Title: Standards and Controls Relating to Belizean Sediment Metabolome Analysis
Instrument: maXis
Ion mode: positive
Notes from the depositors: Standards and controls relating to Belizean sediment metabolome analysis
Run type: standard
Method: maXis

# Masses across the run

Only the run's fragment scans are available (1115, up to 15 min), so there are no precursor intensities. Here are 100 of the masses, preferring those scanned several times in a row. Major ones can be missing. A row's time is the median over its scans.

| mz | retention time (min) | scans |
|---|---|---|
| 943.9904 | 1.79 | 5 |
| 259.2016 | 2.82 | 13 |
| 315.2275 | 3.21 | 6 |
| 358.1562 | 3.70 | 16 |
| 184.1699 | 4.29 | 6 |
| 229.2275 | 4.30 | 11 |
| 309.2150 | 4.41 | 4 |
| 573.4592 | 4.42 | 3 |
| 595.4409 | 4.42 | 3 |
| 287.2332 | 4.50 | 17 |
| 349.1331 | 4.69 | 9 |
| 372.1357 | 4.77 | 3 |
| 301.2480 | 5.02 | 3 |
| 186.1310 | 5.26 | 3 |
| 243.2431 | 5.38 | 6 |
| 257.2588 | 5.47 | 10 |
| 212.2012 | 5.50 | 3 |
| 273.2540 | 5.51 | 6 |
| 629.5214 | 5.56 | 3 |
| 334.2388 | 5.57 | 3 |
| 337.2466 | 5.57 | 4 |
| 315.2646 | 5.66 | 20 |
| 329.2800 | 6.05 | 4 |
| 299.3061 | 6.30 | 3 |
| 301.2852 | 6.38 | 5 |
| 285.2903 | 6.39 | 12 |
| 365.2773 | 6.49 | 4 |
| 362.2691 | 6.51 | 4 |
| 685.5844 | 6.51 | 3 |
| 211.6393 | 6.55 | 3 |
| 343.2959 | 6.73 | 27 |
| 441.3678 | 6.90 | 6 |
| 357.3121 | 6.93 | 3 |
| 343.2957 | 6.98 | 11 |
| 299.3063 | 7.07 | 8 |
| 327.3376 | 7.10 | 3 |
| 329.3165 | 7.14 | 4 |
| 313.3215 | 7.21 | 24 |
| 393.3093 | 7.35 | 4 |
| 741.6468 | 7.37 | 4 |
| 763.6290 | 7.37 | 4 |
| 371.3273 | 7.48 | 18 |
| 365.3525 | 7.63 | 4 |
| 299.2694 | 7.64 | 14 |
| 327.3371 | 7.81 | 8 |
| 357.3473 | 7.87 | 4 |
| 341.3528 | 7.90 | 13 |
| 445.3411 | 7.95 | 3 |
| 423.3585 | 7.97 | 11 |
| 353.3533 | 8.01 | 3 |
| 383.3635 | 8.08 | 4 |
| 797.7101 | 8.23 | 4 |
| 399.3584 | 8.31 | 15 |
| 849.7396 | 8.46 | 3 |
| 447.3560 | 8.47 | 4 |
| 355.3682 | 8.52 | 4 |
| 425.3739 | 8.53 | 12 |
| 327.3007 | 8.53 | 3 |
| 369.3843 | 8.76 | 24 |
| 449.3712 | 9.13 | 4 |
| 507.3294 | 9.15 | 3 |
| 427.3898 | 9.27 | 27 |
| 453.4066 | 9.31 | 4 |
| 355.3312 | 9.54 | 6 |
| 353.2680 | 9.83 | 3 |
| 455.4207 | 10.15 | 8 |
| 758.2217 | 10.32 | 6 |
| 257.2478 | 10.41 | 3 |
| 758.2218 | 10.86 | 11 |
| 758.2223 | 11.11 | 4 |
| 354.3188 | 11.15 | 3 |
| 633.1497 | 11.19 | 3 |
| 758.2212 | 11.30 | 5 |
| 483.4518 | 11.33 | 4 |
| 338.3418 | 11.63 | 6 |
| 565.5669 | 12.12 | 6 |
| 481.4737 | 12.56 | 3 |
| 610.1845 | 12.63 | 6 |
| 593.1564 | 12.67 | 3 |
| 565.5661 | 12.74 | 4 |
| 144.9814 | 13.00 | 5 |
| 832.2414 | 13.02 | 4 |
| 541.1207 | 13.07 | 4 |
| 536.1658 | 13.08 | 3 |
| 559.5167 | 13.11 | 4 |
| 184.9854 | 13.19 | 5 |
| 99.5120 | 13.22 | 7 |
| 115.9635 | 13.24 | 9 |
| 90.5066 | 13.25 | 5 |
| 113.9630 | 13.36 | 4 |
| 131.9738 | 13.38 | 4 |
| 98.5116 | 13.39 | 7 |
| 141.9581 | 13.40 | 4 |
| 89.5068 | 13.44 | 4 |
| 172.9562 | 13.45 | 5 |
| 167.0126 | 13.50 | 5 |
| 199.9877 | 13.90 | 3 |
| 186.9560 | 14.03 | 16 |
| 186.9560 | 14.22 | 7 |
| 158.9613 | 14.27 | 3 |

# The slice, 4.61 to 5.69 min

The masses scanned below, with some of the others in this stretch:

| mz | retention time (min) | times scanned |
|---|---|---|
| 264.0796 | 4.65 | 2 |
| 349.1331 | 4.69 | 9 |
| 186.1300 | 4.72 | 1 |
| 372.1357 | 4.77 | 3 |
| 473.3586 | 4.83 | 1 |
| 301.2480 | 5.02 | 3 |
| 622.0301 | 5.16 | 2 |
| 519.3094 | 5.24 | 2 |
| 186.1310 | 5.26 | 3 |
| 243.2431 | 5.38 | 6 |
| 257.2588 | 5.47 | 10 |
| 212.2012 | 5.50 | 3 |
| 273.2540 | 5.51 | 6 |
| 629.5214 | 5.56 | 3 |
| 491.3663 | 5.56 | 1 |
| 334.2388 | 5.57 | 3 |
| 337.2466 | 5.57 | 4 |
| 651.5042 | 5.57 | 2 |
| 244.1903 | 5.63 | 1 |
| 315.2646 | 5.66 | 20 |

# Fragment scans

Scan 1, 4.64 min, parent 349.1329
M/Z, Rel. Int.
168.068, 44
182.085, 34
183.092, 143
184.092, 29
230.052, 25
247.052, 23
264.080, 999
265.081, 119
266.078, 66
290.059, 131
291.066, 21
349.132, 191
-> Neutral formula C16H20N4O3S ([M+H]+); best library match Torasemide, SMILES Cc1cccc(Nc2ccncc2S(=O)(=O)NC(=O)NC(C)C)c1. A positional isomer or stereoisomer could give the same spectrum. Class: Organoheterocyclic compounds / Pyridines and derivatives.
Peaks: 168.068 = C5H14NO3S+; 247.052 = C12H11N2O2S+; 264.080 = C14H16O3S+•; 349.132 = C16H21N4O3S+ (precursor)

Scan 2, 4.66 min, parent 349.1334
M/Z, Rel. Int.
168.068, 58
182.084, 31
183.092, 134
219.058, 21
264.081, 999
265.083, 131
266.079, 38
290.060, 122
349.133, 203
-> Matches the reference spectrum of Torasemide. Formula C16H20N4O3S, ion [M+H]+, structure Cc1cccc(Nc2ccncc2S(=O)(=O)NC(=O)NC(C)C)c1. Stereochemistry is not determined. Belongs to Pyridines and derivatives.
Peaks: 168.068 = C5H14NO3S+; 182.084 = C6H16NO3S+; 219.058 = C11H11N2OS+; 264.081 = C14H16O3S+•; 349.133 = C16H21N4O3S+ (precursor)

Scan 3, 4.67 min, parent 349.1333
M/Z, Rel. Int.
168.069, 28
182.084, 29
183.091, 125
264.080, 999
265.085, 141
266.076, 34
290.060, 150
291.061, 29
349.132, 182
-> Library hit: Torasemide; C16H20N4O3S; [M+H]+; Cc1cccc(Nc2ccncc2S(=O)(=O)NC(=O)NC(C)C)c1. Class: Organoheterocyclic compounds / Pyridines and derivatives.
Peaks: 182.084 = C6H16NO3S+; 264.080 = C14H16O3S+•; 349.132 = C16H21N4O3S+ (precursor)

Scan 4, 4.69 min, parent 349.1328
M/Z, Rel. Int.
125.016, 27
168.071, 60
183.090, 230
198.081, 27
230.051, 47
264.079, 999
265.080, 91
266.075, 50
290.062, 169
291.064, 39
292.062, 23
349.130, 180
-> Neutral formula C16H20N4O3S ([M+H]+); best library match Torasemide, SMILES Cc1cccc(Nc2ccncc2S(=O)(=O)NC(=O)NC(C)C)c1. (Pyridines and derivatives).
Peaks: 125.016 = C5H5N2S+; 264.079 = C14H16O3S+•; 349.130 = C16H21N4O3S+ (precursor)

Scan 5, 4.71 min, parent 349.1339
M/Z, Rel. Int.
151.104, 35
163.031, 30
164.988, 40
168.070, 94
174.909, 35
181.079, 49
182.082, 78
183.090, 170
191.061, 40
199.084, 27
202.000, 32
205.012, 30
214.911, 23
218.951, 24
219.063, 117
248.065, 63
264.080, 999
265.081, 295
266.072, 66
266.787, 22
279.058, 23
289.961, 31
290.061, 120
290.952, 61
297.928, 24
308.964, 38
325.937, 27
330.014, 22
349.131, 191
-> [M+H]+ of C16H20N4O3S: Torasemide, Cc1cccc(Nc2ccncc2S(=O)(=O)NC(=O)NC(C)C)c1. Estimated probability 0.95. Likely class: Pyridines and derivatives.
Peaks: 264.080 = C14H16O3S+•; 266.072 = C15H12N3S+; 349.131 = C16H21N4O3S+ (precursor)
Possible structures for C16H20N4O3S [M+H]+ (probability): 0.95 Torasemide, Cc1cccc(Nc2ccncc2S(=O)(=O)NC(=O)NC(C)C)c1; 0.05 something else

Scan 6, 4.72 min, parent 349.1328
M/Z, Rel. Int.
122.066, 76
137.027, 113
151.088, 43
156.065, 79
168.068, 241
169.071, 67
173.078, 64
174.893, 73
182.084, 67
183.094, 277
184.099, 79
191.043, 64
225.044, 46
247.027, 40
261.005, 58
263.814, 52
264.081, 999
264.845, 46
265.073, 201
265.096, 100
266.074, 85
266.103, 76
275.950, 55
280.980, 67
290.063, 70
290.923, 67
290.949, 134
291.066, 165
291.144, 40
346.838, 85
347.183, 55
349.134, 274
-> Ion formula C16H21N4O3S+; adduct and structure open.

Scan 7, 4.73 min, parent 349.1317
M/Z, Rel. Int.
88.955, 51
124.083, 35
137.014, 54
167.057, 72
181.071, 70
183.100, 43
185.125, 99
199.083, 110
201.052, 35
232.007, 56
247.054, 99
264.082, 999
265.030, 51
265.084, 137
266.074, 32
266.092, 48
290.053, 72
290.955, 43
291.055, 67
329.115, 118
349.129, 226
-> [M+H]+ of C16H20N4O3S: Torasemide, Cc1cccc(Nc2ccncc2S(=O)(=O)NC(=O)NC(C)C)c1.

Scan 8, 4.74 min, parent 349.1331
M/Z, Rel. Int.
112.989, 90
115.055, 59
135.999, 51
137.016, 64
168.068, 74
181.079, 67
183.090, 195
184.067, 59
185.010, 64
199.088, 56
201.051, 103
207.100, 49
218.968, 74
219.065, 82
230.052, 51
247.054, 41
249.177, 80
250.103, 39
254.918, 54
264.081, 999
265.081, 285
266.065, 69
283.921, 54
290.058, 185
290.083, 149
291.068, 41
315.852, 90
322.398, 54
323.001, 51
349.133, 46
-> [M+H]+ of C16H20N4O3S: Torasemide, Cc1cccc(Nc2ccncc2S(=O)(=O)NC(=O)NC(C)C)c1.

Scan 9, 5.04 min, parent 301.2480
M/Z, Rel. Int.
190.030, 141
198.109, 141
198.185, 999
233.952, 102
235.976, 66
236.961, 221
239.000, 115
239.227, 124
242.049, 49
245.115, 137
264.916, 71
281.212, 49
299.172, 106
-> Tentative composition C16H33N2O3+.

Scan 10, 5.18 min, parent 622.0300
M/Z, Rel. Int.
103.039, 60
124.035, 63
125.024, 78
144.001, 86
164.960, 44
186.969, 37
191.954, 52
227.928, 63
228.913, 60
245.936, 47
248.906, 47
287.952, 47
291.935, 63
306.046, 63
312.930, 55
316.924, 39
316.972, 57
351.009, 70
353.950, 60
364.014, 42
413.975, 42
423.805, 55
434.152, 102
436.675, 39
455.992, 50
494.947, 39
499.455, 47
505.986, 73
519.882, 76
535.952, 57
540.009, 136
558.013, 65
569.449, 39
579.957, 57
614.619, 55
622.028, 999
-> Losses from the precursor: CH2O2 + H2O to 558.013.

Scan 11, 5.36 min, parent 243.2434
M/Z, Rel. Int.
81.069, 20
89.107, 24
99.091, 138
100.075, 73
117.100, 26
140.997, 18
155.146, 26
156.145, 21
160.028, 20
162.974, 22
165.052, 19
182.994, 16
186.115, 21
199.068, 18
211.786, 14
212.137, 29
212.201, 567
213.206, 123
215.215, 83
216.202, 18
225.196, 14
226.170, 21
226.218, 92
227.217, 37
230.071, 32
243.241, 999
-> Losses from the precursor: CH5N to 212.201.

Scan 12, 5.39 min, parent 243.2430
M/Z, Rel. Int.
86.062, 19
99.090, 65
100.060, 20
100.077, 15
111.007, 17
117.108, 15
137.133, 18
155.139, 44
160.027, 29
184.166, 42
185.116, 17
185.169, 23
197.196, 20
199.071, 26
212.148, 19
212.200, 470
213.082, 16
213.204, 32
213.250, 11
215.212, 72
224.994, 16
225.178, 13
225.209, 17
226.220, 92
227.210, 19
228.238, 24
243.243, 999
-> Losses from the precursor: C2H4 to 215.212, CH5N to 212.200.

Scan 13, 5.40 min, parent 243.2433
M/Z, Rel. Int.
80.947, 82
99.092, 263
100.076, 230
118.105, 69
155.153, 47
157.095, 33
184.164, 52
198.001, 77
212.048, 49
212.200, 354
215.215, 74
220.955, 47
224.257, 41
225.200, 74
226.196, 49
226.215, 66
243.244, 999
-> Losses from the precursor: NH3 to 226.215, CH5N to 212.200.

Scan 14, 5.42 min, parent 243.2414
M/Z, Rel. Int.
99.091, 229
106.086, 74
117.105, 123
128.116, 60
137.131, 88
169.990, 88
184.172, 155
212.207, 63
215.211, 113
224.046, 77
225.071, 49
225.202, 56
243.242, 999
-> No annotation.

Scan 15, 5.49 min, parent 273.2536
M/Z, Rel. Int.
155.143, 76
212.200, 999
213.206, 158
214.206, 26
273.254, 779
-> Ranked ion formulas (unconfirmed): C15H33N2O2+ 0.20.

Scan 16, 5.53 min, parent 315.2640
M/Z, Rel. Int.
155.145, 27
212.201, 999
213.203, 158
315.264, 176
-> Tentative composition C17H35N2O3+. This ion alone may not settle the call.

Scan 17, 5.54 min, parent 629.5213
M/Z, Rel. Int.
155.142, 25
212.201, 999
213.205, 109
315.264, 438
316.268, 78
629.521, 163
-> Tentative composition C34H69N4O6+.

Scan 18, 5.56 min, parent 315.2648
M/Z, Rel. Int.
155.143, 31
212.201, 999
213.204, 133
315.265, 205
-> Tentative composition C17H35N2O3+. This ion alone may not settle the call.

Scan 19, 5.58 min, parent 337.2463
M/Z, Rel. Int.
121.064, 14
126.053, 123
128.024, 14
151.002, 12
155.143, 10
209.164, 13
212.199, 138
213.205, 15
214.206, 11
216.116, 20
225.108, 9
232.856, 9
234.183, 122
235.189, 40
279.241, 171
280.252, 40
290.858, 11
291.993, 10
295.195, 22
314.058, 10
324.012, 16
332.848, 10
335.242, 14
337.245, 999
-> Tentatively 2-[3-(decanoylamino)propyl-dimethylazaniumyl]acetate, CCCCCCCCCC(=O)NCCC[N+](C)(C)CC(=O)[O-] (C17H34N2O3, [M+Na]+). Estimated probability 0.70.
Peaks: 121.064 = C8H9O+; 126.053 = C4H9NNaO2+; 209.164 = C12H21N2O+; 212.199 = C13H26NO+; 234.183 = C15H24NO+; 279.241 = C17H31N2O+
Possible structures for C17H34N2O3 [M+Na]+ (probability): 0.70 2-[3-(decanoylamino)propyl-dimethylazaniumyl]acetate, CCCCCCCCCC(=O)NCCC[N+](C)(C)CC(=O)[O-]; 0.30 something else

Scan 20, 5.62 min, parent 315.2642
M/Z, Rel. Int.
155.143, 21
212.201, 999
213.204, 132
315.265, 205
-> Tentative composition C17H35N2O3+. This ion alone may not settle the call.

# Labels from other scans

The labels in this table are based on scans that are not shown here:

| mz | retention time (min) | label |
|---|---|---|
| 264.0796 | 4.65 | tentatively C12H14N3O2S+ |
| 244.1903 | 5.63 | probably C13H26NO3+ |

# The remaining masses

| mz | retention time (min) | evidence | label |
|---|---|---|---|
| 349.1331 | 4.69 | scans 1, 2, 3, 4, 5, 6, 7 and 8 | putatively Torasemide, C16H20N4O3S [M+H]+ |
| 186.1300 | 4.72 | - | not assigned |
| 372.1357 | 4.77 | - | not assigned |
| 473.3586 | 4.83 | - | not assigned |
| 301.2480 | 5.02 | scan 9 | tentatively C16H33N2O3+ |
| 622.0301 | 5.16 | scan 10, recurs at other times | not assigned (perhaps background, or a peak's tail) |
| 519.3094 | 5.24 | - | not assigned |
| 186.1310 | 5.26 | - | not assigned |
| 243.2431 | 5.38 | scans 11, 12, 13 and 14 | not assigned |
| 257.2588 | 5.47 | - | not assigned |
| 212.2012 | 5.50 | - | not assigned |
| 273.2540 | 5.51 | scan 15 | not assigned |
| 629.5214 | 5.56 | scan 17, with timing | probably [2M+H]+ of the molecule that gives 337.2466 (C17H34N2O3), usually a lab contaminant |
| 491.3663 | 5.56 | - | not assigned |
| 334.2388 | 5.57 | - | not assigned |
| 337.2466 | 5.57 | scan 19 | tentatively 2-[3-(decanoylamino)propyl-dimethylazaniumyl]acetate, C17H34N2O3 [M+Na]+, usually a lab contaminant |
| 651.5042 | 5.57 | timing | probably [2M+Na]+ of the molecule that gives 337.2466 (C17H34N2O3), usually a lab contaminant |
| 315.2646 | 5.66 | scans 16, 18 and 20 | tentatively C17H35N2O3+ |

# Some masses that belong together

- At 5.57 min, 3 masses probably come from one molecule, tentatively 2-[3-(decanoylamino)propyl-dimethylazaniumyl]acetate (C17H34N2O3), usually a lab contaminant: 337.2466 [M+Na]+, 629.5214 [2M+H]+ and 651.5042 [2M+Na]+.